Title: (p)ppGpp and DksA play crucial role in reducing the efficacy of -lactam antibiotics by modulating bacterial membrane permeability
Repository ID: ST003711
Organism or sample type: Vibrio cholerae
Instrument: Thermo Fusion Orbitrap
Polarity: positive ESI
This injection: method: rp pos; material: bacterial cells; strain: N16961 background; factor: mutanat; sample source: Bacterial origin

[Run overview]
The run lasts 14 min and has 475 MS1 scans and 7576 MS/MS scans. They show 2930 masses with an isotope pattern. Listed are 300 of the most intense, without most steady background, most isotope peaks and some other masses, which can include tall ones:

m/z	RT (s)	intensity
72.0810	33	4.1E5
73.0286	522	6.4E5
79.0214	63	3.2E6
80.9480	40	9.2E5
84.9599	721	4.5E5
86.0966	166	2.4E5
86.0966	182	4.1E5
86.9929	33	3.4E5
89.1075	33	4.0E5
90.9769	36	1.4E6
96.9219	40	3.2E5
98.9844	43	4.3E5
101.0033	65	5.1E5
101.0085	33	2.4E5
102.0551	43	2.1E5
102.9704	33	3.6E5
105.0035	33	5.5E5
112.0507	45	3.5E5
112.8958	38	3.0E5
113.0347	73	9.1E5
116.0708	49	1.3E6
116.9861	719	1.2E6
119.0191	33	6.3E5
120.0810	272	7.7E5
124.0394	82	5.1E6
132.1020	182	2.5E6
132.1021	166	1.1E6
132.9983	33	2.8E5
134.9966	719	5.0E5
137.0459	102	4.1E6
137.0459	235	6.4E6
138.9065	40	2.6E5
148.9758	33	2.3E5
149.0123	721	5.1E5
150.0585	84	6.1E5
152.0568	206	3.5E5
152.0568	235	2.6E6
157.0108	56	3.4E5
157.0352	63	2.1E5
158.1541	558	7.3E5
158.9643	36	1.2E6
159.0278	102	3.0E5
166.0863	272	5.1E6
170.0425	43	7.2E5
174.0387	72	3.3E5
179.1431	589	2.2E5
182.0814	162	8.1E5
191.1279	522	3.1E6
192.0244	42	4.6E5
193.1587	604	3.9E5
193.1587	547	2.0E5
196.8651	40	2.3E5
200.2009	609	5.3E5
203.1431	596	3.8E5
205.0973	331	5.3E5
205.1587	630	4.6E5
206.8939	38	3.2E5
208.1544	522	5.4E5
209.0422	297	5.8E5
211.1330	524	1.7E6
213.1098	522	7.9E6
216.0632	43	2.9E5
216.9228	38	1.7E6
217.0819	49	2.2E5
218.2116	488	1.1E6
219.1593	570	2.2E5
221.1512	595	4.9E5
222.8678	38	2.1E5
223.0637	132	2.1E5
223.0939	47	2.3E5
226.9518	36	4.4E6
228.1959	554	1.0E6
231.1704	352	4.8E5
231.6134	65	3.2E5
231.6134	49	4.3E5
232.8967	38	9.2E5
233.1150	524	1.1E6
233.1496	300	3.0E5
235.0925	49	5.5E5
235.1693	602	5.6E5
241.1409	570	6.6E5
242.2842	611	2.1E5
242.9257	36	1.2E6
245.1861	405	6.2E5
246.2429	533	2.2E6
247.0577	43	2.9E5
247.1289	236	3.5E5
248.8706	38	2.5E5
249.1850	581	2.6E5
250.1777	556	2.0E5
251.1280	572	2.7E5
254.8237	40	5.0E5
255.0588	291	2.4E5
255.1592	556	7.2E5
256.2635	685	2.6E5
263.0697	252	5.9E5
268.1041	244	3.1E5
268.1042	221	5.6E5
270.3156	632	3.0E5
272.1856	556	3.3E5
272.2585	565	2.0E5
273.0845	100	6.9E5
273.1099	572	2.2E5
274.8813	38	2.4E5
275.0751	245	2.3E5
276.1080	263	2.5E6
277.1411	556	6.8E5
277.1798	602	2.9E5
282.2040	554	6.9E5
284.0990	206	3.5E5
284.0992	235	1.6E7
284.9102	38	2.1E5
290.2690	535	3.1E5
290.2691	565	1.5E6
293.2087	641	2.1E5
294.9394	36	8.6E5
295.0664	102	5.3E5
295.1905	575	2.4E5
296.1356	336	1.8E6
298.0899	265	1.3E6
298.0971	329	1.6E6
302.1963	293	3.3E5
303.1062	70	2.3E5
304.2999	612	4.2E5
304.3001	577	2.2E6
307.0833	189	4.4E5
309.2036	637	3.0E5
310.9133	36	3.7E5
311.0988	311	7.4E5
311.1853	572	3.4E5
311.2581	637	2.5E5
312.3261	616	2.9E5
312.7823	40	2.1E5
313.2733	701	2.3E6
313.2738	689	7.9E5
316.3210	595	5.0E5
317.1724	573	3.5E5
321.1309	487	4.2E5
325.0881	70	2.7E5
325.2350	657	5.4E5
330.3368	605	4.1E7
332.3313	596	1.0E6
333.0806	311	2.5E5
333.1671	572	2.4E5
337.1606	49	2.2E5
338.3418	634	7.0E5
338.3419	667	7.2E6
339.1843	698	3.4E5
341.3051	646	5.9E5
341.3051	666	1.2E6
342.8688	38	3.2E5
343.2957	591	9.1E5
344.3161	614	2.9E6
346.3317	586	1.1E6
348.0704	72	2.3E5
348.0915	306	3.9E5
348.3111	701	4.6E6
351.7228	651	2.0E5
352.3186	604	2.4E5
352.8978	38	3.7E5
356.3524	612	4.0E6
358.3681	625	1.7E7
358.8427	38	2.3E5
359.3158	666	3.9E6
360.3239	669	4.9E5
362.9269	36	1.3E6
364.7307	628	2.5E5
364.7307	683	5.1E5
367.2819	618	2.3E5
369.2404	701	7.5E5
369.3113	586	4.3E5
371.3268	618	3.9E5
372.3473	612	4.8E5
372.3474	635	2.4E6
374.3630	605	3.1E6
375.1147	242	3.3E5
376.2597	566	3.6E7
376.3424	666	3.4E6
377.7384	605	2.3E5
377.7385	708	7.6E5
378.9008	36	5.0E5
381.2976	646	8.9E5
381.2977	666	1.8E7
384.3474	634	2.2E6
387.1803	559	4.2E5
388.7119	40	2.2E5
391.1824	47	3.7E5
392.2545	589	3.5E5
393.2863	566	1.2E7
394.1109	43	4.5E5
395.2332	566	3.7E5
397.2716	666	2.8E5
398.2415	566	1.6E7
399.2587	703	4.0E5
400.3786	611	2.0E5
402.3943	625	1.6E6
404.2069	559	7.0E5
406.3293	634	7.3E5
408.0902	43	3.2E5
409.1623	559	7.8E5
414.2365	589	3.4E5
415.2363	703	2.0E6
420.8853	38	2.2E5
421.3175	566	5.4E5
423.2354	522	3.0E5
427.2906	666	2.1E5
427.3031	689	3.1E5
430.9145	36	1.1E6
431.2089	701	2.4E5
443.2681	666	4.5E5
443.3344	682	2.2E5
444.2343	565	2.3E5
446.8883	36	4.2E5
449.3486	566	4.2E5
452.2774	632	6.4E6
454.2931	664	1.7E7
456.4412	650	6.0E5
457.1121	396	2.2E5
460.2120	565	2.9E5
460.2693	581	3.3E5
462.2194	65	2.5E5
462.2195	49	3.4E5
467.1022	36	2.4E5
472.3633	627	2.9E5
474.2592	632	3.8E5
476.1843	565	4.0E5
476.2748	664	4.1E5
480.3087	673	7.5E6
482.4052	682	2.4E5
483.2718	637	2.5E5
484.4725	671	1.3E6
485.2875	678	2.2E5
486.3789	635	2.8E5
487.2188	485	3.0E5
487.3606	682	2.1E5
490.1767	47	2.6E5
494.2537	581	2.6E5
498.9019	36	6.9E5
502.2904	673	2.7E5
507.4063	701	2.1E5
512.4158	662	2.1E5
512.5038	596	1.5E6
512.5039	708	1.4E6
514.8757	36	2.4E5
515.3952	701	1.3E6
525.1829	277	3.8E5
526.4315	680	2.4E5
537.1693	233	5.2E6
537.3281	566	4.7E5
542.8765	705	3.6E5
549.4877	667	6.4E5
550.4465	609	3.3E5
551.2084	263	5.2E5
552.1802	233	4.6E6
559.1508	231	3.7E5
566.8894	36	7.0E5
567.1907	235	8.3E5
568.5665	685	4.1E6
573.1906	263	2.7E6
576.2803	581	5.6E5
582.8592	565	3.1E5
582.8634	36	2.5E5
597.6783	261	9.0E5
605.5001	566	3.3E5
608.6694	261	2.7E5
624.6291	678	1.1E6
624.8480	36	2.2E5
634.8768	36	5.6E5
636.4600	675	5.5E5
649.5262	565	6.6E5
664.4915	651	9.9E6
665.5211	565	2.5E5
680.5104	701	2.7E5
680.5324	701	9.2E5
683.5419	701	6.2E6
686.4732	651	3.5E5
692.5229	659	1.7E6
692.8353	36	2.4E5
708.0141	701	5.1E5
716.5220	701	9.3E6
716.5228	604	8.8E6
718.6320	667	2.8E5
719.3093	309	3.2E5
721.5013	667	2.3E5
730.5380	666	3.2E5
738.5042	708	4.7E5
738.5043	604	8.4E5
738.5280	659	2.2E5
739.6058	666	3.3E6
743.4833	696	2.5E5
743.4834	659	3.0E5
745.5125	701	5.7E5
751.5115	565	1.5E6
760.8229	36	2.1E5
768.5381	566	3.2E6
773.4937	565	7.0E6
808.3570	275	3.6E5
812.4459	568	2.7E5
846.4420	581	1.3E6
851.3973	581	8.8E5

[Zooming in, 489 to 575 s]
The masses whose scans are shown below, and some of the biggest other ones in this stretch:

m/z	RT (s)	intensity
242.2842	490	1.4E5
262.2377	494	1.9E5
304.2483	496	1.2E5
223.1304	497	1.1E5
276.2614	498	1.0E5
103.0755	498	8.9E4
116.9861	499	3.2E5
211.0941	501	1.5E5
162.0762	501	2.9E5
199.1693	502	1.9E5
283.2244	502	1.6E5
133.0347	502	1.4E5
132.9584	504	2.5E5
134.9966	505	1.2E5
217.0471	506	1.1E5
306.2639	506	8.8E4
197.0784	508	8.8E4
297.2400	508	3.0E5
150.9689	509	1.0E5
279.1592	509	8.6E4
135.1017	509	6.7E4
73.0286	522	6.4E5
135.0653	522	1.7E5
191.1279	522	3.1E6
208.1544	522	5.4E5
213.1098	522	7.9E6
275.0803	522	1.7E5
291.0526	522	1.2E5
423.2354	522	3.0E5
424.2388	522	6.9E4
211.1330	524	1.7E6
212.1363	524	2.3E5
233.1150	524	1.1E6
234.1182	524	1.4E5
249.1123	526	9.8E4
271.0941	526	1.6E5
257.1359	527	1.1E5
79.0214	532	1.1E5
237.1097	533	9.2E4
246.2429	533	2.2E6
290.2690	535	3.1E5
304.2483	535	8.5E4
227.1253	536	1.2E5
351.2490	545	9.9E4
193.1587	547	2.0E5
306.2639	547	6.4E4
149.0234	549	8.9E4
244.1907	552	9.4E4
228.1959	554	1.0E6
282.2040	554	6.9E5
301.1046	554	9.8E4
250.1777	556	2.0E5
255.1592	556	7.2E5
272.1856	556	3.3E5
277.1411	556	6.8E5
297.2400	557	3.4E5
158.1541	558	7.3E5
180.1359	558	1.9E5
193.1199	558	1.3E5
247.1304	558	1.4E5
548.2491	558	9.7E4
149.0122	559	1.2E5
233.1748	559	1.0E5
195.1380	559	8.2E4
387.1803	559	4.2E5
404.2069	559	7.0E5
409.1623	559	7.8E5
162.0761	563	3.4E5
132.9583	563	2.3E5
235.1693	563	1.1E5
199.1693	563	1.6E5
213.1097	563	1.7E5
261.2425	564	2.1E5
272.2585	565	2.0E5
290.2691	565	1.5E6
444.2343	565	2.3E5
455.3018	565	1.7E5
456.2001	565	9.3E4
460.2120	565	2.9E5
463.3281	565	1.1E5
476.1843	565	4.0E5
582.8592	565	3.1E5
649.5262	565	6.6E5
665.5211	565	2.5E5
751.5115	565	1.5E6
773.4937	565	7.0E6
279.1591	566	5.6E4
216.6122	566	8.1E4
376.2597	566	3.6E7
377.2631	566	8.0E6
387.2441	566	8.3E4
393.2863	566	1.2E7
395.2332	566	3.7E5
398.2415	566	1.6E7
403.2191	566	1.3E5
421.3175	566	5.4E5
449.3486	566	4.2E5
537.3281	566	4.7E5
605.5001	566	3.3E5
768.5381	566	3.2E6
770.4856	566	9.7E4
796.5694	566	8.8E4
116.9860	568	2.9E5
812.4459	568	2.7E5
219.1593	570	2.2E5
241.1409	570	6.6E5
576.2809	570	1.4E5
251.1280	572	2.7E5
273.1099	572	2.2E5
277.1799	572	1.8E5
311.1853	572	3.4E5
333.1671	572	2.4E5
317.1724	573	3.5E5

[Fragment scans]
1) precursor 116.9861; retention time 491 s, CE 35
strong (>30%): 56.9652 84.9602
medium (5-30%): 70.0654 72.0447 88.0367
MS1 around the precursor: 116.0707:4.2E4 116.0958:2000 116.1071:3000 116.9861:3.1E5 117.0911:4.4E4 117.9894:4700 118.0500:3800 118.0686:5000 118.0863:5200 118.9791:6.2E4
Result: Likely inorganic or metal-containing ion. (p = 0.80)

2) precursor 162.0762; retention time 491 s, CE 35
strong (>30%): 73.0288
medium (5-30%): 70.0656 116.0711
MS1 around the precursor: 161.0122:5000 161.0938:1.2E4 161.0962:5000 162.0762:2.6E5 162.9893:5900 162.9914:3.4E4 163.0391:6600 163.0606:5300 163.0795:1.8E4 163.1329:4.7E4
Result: Ion formula C6H12NO4+; adduct and structure open. (p = 0.99).
Assigned peaks:
- 116.0711 C5H10NO2+
- 73.0288 C3H5O2+
- 70.0656 C4H8N+

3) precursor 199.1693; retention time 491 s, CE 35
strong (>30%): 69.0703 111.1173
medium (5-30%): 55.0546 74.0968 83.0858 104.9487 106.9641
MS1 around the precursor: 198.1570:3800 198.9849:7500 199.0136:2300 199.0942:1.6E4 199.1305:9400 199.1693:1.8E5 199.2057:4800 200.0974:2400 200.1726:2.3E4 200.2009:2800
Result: Ion formula C12H23O2+; adduct and structure open. (p = 1.00).
Assigned peaks:
- 111.1173 C8H15+
- 83.0858 C6H11+
- 69.0703 C5H9+
- 55.0546 C4H7+

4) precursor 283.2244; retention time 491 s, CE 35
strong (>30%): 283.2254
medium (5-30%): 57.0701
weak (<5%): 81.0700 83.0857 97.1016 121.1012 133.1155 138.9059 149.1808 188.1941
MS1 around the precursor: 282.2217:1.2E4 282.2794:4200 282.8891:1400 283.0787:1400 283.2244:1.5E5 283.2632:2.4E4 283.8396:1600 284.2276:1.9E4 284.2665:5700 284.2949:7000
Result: Ion formula C15H32NaO3+; adduct and structure open. Another ion of the same compound would help confirm this.

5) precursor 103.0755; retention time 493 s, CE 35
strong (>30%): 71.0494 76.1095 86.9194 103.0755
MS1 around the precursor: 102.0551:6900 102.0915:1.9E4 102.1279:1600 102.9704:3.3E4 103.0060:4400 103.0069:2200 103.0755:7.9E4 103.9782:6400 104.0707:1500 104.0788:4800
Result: Likely formula C5H10O2 ([M+H]+, ion C5H11O2+).

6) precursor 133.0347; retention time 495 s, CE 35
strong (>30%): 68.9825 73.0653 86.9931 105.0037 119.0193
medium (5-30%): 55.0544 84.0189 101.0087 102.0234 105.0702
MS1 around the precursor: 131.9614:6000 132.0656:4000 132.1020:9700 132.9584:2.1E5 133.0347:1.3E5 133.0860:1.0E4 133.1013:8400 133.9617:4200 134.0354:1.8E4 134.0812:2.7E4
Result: Likely magnesium adduct ion: MgC3H9O4+. (p = 0.97) The spectrum may be mixed.

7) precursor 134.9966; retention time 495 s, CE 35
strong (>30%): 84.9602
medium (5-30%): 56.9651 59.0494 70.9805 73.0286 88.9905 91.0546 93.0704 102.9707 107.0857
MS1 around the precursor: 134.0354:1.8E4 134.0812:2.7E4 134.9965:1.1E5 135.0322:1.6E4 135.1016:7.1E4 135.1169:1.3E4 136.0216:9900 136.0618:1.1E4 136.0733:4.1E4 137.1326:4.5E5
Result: Likely metal adduct ion. (p = 0.85) The spectrum may be mixed.

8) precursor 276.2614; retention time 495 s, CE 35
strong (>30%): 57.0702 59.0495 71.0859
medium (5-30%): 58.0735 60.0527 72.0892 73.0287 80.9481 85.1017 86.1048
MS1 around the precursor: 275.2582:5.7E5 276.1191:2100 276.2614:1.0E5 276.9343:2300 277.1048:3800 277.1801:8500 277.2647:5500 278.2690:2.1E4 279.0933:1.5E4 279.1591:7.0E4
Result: Likely formula C16H34O3 ([M+H]+, ion C16H35O3+). What was isolated is the M+1 isotope of that ion. (p = 0.92)

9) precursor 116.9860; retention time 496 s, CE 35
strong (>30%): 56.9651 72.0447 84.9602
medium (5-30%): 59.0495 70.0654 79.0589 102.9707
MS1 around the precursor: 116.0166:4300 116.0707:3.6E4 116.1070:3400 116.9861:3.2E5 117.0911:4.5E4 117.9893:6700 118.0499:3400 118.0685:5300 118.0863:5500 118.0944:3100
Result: Likely inorganic or metal-containing ion. A better scan would help confirm this. (p = 0.78)

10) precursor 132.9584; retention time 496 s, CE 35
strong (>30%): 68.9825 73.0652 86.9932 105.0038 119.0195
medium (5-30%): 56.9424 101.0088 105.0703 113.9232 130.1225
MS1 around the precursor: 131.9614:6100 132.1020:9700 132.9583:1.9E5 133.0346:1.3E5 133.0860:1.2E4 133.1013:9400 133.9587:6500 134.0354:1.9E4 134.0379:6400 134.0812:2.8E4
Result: No confident match or formula.

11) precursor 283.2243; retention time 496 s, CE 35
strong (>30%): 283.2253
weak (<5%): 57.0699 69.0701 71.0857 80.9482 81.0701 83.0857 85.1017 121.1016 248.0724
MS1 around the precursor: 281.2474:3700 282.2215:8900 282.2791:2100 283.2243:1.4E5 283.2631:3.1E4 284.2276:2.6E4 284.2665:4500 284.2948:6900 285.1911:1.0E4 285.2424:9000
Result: Likely formula C15H32O3 ([M+Na]+, ion C15H32NaO3+). Another ion of the same compound would help confirm this. (p = 0.90).
Assigned peaks:
- 283.2253 C15H32NaO3+ (precursor)
- 121.1016 C9H13+
- 85.1017 C6H13+
- 83.0857 C6H11+
- 81.0701 C6H9+
- 71.0857 C5H11+
- 69.0701 C5H9+
- 57.0699 C4H9+

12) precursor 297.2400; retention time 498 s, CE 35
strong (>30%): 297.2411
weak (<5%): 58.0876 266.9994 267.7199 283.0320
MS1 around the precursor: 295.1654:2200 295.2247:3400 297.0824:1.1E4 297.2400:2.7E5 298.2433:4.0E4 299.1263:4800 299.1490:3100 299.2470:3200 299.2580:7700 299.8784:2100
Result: Likely siloxane background ion. A better scan would help confirm this. (p = 0.93)

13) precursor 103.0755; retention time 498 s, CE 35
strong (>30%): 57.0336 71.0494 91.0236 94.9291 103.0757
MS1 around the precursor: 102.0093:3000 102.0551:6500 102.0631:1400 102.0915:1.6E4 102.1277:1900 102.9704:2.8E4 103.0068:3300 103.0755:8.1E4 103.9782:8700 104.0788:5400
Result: Likely formula C5H10O2 ([M+H]+, ion C5H11O2+). (p = 0.77).
Assigned peaks:
- 103.0757 C5H11O2+ (precursor)
- 71.0494 C4H7O+
- 57.0336 C3H5O+
Structure candidates for C5H10O2 [M+H]+, most likely first:
- Methyl butyrate, CCCC(=O)OC (37%)
- 2-methoxy-3-methylcyclopropan-1-ol, COC1C(C)C1O (7%)
- (2-methoxycyclopropyl)methanol, COC1CC1CO (5%)
- not listed (51%)

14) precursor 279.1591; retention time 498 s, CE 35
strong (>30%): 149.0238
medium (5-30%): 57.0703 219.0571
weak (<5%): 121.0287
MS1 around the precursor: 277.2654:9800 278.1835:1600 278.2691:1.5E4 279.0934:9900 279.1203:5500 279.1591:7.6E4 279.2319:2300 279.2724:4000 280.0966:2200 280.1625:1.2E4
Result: [M+H]+ of C16H22O4; probably Dibutyl phthalate, CCCCOC(=O)c1ccccc1C(=O)OCCCC or a near isomer. (p = 0.82). Likely class: Benzene and substituted derivatives.
Assigned peaks:
- 149.0238 C8H5O3+
- 121.0287 C7H5O2+
- 57.0703 C4H9+

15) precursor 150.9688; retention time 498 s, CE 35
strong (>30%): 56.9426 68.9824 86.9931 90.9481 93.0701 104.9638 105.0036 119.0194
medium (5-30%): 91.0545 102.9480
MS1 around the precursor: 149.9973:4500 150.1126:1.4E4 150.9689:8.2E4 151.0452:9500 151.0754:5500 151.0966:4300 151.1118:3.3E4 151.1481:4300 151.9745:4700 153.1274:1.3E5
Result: Likely iron adduct ion: FeC2H7O4+. (p = 0.97)

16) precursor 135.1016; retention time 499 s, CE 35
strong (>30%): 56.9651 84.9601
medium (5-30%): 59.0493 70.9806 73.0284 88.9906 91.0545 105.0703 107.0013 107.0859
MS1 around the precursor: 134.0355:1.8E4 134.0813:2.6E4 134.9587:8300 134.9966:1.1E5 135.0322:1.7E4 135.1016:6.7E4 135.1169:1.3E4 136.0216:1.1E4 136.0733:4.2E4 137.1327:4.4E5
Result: Ion formula probably C6H15O3+. Some main peaks are unassigned, so the spectrum may be mixed. The spectrum may be mixed.

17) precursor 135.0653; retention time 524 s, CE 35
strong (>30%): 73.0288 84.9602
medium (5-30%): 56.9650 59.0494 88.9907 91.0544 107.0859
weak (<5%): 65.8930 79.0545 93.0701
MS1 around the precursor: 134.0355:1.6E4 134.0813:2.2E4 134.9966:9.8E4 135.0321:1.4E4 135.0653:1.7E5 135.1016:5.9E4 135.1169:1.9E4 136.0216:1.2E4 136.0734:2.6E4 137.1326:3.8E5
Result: Likely formula C5H10O4 ([M+H]+, ion C5H11O4+). (p = 0.86) The spectrum may be mixed.
Assigned peaks:
- 73.0288 C3H5O2+
- 59.0494 C3H7O+

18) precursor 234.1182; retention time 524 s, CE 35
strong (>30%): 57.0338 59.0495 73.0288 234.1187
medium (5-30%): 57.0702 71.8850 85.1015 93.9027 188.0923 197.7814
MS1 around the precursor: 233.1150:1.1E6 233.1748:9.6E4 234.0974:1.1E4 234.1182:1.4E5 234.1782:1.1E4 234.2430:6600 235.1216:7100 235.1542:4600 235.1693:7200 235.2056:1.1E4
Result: Small ions: 73.0288 C3H5O2+, 59.0495 C3H7O+, 57.0338 C3H5O+.

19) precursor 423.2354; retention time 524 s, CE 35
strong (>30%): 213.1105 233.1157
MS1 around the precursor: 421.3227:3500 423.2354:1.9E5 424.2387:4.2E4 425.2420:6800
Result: Ion formula C21H36NaO7+; adduct and structure open. (p = 0.92).
Assigned peaks:
- 233.1157 C12H18NaO3+
- 213.1105 C9H18NaO4+

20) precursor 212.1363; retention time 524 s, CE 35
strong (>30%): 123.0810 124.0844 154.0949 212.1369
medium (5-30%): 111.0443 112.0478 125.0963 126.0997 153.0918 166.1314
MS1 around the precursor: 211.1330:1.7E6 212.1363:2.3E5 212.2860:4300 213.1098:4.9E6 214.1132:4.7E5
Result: Ion formula C12H19O3+; adduct and structure open. What was isolated is the M+1 isotope of that ion.

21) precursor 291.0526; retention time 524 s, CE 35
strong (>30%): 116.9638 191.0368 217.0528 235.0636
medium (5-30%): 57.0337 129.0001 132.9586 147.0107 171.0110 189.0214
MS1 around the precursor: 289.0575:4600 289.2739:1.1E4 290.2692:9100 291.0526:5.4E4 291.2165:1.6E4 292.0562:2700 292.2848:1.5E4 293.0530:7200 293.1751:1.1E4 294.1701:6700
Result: Losses from the precursor: C2H2O3 to 217.0528, C6H10O5 to 129.0001. Small ions: 57.0337 C3H5O+. Ranked ion formulas (unconfirmed): C5H16N4O6PS+ 0.19.

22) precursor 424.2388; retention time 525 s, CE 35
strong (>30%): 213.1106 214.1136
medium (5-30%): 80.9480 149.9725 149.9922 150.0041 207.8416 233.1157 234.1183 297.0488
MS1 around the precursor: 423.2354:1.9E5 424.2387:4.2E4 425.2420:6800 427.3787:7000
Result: Ion formula probably C21H36NaO7+. What was isolated is the M+1 isotope of that ion.

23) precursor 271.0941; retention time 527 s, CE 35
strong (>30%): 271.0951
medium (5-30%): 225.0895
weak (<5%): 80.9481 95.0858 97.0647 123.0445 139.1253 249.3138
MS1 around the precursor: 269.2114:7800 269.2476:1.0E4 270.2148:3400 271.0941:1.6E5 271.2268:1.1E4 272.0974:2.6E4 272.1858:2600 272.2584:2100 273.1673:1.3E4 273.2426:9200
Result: Ion formula probably C14H16NaO4+. (p = 0.71).
Assigned peaks:
- 271.0951 C14H16NaO4+ (precursor)
- 225.0895 C13H14NaO2+
- 123.0445 C7H7O2+
- 97.0647 C6H9O+
- 95.0858 C7H11+
Structure candidates for C14H16O4 [M+Na]+, most likely first:
- COC(=O)C1(C)CCc2cc(OC)ccc2C1=O (17%)
- butyl 1-oxo-3,4-dihydroisochromene-3-carboxylate, CCCCOC(=O)C1Cc2ccccc2C(=O)O1 (5%)
- COC(=O)C1(C)CCc2c(OC)cccc2C1=O (3%)
- not listed (75%)

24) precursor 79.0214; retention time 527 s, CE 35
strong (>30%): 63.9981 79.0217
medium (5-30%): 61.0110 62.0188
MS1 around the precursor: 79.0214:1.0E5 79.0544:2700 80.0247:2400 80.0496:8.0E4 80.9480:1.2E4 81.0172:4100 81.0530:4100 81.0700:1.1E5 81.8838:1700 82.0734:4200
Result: C2H6OS, seen as [M+H]+; assigned to Dimethyl sulfoxide, C[S+](C)[O-]. (p = 0.90).
Assigned peaks:
- 79.0217 C2H7OS+ (precursor)
- 61.0110 C2H5S+
Structure candidates for C2H6OS [M+H]+, most likely first:
- Dimethyl sulfoxide, C[S+](C)[O-] (90%)
- not listed (10%)

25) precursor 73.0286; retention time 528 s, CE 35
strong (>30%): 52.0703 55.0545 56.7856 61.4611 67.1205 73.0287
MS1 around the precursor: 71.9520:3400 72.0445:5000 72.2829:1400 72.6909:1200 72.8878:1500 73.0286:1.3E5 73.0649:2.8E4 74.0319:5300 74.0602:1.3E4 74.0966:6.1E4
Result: Ion formula C3H5O2+; adduct and structure open. May be an in-source fragment. Some main peaks are unassigned, so the spectrum may be mixed.

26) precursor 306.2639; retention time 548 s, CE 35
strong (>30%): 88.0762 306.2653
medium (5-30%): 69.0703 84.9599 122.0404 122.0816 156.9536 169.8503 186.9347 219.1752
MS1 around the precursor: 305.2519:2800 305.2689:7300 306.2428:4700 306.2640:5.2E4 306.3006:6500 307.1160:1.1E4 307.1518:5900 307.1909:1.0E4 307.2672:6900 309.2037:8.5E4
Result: Small ions: 122.0816 C4H12NO3+, 88.0762 C4H10NO+, 69.0703 C5H9+. Ranked ion formulas (unconfirmed): C16H36NO4+ 0.45.

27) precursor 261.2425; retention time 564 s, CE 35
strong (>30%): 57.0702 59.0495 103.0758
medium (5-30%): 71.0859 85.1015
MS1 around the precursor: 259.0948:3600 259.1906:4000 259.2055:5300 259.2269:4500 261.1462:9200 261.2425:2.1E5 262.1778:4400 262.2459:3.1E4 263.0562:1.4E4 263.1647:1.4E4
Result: Likely formula C15H32O3 ([M+H]+, ion C15H33O3+). (p = 0.97). Likely class: Organooxygen compounds.
Assigned peaks:
- 103.0758 C5H11O2+
- 85.1015 C6H13+
- 71.0859 C5H11+
- 59.0495 C3H7O+
- 57.0702 C4H9+
Structure candidates for C15H32O3 [M+H]+, most likely first:
- 1-[2-(2-methoxyethoxy)ethoxy]decane, CCCCCCCCCCOCCOCCOC (45%)
- not listed (55%)

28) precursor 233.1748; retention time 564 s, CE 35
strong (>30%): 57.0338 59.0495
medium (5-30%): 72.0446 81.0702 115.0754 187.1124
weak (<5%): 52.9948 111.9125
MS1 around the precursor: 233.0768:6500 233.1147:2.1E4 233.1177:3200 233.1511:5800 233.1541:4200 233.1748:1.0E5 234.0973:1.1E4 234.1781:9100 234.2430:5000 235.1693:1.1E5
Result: Ion formula C12H25O4+; adduct and structure open. (p = 0.98).
Assigned peaks:
- 115.0754 C6H11O2+
- 81.0702 C6H9+
- 59.0495 C3H7O+
- 57.0338 C3H5O+
Structure candidates, most likely first:
- C=CCOCC(C)OCC(C)OCC(C)O as [M+H]+ (5%)
- Tetrapropylene glycol, CC(O)COC(C)COC(C)COC(C)CO as [M+H-H2O]+ (5%)
- not listed (90%)

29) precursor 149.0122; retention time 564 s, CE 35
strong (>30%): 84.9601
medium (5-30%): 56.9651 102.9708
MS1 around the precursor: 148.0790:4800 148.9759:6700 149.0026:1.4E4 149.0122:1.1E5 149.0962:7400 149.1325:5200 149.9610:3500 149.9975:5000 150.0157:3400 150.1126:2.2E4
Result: Likely calcium adduct ion: CaC3H9O4+. (p = 0.96)

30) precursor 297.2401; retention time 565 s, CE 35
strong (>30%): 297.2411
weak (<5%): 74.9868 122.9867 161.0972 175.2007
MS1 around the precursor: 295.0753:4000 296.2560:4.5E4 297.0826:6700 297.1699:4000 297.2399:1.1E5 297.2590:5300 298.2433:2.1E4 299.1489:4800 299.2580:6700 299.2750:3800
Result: Ion formula C16H34NaO3+; adduct and structure open. Another ion of the same compound would help confirm this.

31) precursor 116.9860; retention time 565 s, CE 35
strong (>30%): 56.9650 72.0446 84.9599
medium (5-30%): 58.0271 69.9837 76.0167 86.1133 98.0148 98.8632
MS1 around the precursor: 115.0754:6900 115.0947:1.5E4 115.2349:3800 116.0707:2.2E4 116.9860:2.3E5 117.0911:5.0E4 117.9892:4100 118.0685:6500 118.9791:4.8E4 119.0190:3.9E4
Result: Likely inorganic or metal-containing ion. A better scan would help confirm this. (p = 0.78)

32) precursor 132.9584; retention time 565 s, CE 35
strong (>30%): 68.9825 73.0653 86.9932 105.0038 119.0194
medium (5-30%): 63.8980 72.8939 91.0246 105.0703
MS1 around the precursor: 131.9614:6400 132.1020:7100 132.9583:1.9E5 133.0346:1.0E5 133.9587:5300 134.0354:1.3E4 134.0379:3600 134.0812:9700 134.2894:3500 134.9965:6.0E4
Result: Unassigned.

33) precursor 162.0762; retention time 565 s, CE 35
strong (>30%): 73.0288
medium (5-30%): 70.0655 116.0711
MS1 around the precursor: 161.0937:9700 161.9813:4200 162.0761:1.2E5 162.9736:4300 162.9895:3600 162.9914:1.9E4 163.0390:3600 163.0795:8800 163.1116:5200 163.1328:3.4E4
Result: Ion formula C6H12NO4+; adduct and structure open. (p = 0.99).
Assigned peaks:
- 116.0711 C5H10NO2+
- 73.0288 C3H5O2+
- 70.0655 C4H8N+

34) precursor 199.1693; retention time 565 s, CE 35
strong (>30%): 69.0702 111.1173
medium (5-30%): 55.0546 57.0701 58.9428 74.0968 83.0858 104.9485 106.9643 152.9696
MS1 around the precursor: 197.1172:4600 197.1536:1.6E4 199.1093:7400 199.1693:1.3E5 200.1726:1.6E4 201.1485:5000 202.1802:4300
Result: Ion formula C12H23O2+; adduct and structure open. (p = 1.00).
Assigned peaks:
- 111.1173 C8H15+
- 83.0858 C6H11+
- 69.0702 C5H9+
- 57.0701 C4H9+
- 55.0546 C4H7+

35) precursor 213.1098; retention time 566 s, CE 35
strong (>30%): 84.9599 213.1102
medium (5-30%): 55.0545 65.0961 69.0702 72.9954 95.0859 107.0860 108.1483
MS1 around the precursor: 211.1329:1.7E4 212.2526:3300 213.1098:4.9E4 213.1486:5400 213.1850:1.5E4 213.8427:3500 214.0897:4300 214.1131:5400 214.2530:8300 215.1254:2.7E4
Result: Ion formula C9H18NaO4+; adduct and structure open. Another ion of the same compound would help confirm this.

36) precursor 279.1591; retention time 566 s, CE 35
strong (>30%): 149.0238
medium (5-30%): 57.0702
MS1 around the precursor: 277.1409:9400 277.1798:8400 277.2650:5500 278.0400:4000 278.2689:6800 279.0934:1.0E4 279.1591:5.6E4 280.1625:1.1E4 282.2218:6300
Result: [M+H]+ of C16H22O4; probably Dibutyl phthalate, CCCCOC(=O)c1ccccc1C(=O)OCCCC or a near isomer. (p = 0.82).
Assigned peaks:
- 149.0238 C8H5O3+
- 57.0702 C4H9+

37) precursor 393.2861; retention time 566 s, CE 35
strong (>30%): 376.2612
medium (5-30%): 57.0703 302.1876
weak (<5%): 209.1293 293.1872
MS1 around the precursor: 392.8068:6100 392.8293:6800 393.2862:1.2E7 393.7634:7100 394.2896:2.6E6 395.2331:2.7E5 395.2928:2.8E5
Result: Tentatively CC(C)(C)C(=O)Nc1cc(NC(=O)C(C)(C)C)cc(NC(=O)C(C)(C)C)c1 (C21H33N3O3, [M+NH4]+). (p = 0.66).
Assigned peaks:
- 376.2612 C21H34N3O3+
- 293.1872 C16H25N2O3+
- 209.1293 C11H17N2O2+
- 57.0703 C4H9+
Structure candidates for C21H33N3O3 [M+NH4]+, most likely first:
- CC(C)(C)C(=O)Nc1cc(NC(=O)C(C)(C)C)cc(NC(=O)C(C)(C)C)c1 (66%)
- N-[3,5-bis(2-methylbutanoylamino)phenyl]-2-methylbutanamide, CCC(C)C(=O)Nc1cc(NC(=O)C(C)CC)cc(NC(=O)C(C)CC)c1 (5%)
- not listed (29%)

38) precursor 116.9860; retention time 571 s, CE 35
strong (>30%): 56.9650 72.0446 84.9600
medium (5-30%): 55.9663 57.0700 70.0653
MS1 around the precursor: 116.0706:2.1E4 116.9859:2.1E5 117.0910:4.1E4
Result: Likely inorganic or metal-containing ion. A better scan would help confirm this. (p = 0.78) The spectrum may be mixed.

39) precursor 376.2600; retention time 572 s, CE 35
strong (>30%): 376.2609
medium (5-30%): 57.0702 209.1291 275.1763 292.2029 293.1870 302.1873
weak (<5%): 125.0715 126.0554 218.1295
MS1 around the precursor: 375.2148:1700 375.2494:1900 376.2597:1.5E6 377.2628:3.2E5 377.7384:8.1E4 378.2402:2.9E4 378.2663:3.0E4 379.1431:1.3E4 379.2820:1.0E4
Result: Comes out with scan 37, and the two masses fit one molecule, C21H33N3O3, as [M+NH4]+ there and [M+H]+ here. So this ion is probably C21H34N3O3+.
Assigned peaks:
- 376.2609 C21H34N3O3+ (precursor)
- 302.1873 C17H24N3O2+
- 293.1870 C16H25N2O3+
- 292.2029 C16H26N3O2+
- 275.1763 C16H23N2O2+
- 218.1295 C12H16N3O+
- 209.1291 C11H17N2O2+
- 126.0554 C6H8NO2+
- 125.0715 C6H9N2O+
- 57.0702 C4H9+

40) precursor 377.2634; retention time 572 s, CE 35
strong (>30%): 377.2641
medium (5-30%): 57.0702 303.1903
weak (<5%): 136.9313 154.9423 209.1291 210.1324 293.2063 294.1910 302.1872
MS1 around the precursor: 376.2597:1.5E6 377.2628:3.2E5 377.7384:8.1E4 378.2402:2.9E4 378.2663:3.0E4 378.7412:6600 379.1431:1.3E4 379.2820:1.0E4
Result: Ion formula C21H34N3O3+; adduct and structure open. What was isolated is the M+1 isotope of that ion.

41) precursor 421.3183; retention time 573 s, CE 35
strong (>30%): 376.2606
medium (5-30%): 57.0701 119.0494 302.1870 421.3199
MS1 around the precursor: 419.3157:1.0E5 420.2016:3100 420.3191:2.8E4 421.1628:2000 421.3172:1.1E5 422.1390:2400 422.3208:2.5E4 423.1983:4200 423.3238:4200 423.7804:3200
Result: Small ions: 57.0701 C4H9+. Ranked ion formulas (unconfirmed): C23H41N4O3+ 0.22.

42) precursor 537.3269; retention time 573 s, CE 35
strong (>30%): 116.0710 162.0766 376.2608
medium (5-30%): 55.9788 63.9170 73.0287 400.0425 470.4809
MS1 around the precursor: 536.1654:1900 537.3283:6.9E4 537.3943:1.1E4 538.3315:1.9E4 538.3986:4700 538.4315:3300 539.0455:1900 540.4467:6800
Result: Small ions: 162.0766 C6H12NO4+, 116.0710 C5H10NO2+, 73.0287 C3H5O2+.

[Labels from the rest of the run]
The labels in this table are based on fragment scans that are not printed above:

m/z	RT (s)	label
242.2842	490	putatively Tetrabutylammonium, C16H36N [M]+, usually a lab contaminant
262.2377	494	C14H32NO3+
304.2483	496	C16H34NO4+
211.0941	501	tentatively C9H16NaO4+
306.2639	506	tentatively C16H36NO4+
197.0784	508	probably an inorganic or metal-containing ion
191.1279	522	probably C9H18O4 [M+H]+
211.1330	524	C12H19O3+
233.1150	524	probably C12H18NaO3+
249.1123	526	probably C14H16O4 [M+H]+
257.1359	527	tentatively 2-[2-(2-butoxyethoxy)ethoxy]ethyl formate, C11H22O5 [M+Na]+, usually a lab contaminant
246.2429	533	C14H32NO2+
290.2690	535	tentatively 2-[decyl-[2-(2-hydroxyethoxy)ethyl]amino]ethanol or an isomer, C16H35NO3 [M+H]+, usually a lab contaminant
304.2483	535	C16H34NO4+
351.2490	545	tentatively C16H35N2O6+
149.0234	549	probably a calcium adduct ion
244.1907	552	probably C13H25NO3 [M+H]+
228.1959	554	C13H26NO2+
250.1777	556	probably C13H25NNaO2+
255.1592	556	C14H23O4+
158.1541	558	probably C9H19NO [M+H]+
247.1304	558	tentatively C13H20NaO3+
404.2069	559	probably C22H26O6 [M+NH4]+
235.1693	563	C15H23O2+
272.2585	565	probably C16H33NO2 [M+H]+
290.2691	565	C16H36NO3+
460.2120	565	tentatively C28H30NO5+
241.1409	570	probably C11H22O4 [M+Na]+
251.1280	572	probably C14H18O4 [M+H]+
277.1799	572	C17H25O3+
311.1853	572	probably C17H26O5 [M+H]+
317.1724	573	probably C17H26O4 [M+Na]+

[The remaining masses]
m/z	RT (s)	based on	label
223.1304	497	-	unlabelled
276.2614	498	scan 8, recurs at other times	perhaps an isotope peak of C16H35O3+ (perhaps background, or a peak's tail)
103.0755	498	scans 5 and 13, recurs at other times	probably C5H10O2 [M+H]+ (perhaps background, or a peak's tail)
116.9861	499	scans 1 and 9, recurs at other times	probably an inorganic or metal-containing ion (perhaps background, or a peak's tail)
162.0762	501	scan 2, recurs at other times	C6H12NO4+ (perhaps background, or a peak's tail)
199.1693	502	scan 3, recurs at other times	C12H23O2+ (perhaps background, or a peak's tail)
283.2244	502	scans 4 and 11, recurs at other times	probably C15H32O3 [M+Na]+ (perhaps background, or a peak's tail)
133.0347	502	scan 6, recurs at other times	probably a magnesium adduct ion (perhaps background, or a peak's tail)
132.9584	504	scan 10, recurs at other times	unlabelled (perhaps background, or a peak's tail)
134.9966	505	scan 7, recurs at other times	probably a metal adduct ion (perhaps background, or a peak's tail)
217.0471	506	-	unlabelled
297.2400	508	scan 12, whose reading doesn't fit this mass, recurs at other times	unlabelled (perhaps background, or a peak's tail)
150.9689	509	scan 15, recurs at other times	probably an iron adduct ion (perhaps background, or a peak's tail)
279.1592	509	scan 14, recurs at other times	likely Dibutyl phthalate or an isomer, C16H22O4 [M+H]+, usually a lab contaminant (perhaps background, or a peak's tail)
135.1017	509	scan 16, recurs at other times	tentatively C6H15O3+ (the spectrum may be mixed) (perhaps background, or a peak's tail)
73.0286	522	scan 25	probably C3H5O2+ (the spectrum may be mixed)
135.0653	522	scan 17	probably C5H10O4 [M+H]+ (the spectrum may be mixed)
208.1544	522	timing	probably [M+NH4]+ of the molecule that gives 191.1279 (C9H18O4)
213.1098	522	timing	probably [M+Na]+ of the molecule that gives 191.1279 (C9H18O4)
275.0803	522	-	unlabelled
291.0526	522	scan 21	unlabelled
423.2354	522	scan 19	C21H36NaO7+
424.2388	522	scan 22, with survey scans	probably an isotope peak of 423.2354
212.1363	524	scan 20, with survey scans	probably an isotope peak of 211.1330
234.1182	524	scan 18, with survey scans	probably an isotope peak of 233.1150
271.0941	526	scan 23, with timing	probably [M+Na]+ of the molecule that gives 249.1123 (C14H16O4)
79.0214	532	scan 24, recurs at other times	Dimethyl sulfoxide, C2H6OS [M+H]+, usually a lab contaminant (perhaps background, or a peak's tail)
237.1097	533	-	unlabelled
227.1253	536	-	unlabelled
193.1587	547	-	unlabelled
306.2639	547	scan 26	unlabelled
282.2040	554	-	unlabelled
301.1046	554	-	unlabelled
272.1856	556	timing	probably [M+NH4]+ of the molecule that gives 255.1592 (C14H22O4)
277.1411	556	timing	probably [M+Na]+ of the molecule that gives 255.1592 (C14H22O4)
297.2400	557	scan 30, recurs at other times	probably C16H34NaO3+ (perhaps background, or a peak's tail)
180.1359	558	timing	probably [M+Na]+ of the molecule that gives 158.1541 (C9H19NO)
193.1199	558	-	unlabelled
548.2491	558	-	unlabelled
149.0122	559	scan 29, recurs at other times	probably a calcium adduct ion (perhaps background, or a peak's tail)
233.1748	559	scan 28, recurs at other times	C12H25O4+ (perhaps background, or a peak's tail)
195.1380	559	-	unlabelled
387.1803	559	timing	probably [M+H]+ of the molecule that gives 404.2069 (C22H26O6)
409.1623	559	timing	probably [M+Na]+ of the molecule that gives 404.2069 (C22H26O6)
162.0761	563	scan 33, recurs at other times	C6H12NO4+ (perhaps background, or a peak's tail)
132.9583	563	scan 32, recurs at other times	unlabelled (perhaps background, or a peak's tail)
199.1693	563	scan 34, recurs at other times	C12H23O2+ (perhaps background, or a peak's tail)
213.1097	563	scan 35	probably C9H18NaO4+
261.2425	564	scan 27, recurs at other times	probably C15H32O3 [M+H]+ (perhaps background, or a peak's tail)
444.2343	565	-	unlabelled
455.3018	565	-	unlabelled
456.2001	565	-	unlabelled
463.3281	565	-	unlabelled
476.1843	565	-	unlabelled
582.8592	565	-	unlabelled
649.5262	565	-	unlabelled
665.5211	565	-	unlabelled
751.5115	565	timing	probably [2M+H]+ of the molecule that gives 393.2863 (C21H33N3O3), usually a lab contaminant
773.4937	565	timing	probably [2M+Na]+ of the molecule that gives 393.2863 (C21H33N3O3), usually a lab contaminant
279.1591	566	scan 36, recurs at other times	likely Dibutyl phthalate or an isomer, C16H22O4 [M+H]+, usually a lab contaminant (perhaps background, or a peak's tail)
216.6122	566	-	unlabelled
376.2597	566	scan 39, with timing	probably [M+H]+ of the molecule that gives 393.2863 (C21H33N3O3), usually a lab contaminant
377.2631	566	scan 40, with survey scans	probably an isotope peak of 376.2597
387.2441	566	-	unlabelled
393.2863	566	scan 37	tentatively CC(C)(C)C(=O)Nc1cc(NC(=O)C(C)(C)C)cc(NC(=O)C(C)(C)C)c1, C21H33N3O3 [M+NH4]+, usually a lab contaminant
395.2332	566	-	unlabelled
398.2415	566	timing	probably [M+Na]+ of the molecule that gives 393.2863 (C21H33N3O3), usually a lab contaminant
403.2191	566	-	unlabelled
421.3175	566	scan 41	unlabelled
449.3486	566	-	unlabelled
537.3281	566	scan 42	unlabelled
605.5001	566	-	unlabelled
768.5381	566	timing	probably [2M+NH4]+ of the molecule that gives 393.2863 (C21H33N3O3), usually a lab contaminant
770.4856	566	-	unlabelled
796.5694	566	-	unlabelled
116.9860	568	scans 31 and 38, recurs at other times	probably an inorganic or metal-containing ion (perhaps background, or a peak's tail)
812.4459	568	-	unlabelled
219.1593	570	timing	probably [M+H]+ of the molecule that gives 241.1409 (C11H22O4)
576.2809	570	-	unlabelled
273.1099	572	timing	probably [M+Na]+ of the molecule that gives 251.1280 (C14H18O4)
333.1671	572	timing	probably [M+Na]+ of the molecule that gives 311.1853 (C17H26O5)

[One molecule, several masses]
- At 522 s, 3 masses probably come from one molecule, C9H18O4: 191.1279 [M+H]+, 213.1098 [M+Na]+ and 208.1544 [M+NH4]+.
- At 526 s, 2 masses probably come from one molecule, C14H16O4: 249.1123 [M+H]+ and 271.0941 [M+Na]+.
- At 556 s, 3 masses probably come from one molecule, C14H22O4: 255.1592 [M+H]+, 277.1411 [M+Na]+ and 272.1856 [M+NH4]+.
- At 558 s, 2 masses probably come from one molecule, C9H19NO: 158.1541 [M+H]+ and 180.1359 [M+Na]+.
- At 559 s, 3 masses probably come from one molecule, C22H26O6: 404.2069 [M+NH4]+, 387.1803 [M+H]+ and 409.1623 [M+Na]+.
- At 566 s, 6 masses probably come from one molecule, tentatively CC(C)(C)C(=O)Nc1cc(NC(=O)C(C)(C)C)cc(NC(=O)C(C)(C)C)c1 (C21H33N3O3), usually a lab contaminant: 393.2863 [M+NH4]+, 376.2597 [M+H]+, 398.2415 [M+Na]+, 751.5115 [2M+H]+, 773.4937 [2M+Na]+ and 768.5381 [2M+NH4]+.
- At 570 s, 2 masses probably come from one molecule, C11H22O4: 241.1409 [M+Na]+ and 219.1593 [M+H]+.
- At 572 s, 2 masses probably come from one molecule, C17H26O5: 311.1853 [M+H]+ and 333.1671 [M+Na]+.
- At 572 s, 2 masses probably come from one molecule, C14H18O4: 251.1280 [M+H]+ and 273.1099 [M+Na]+.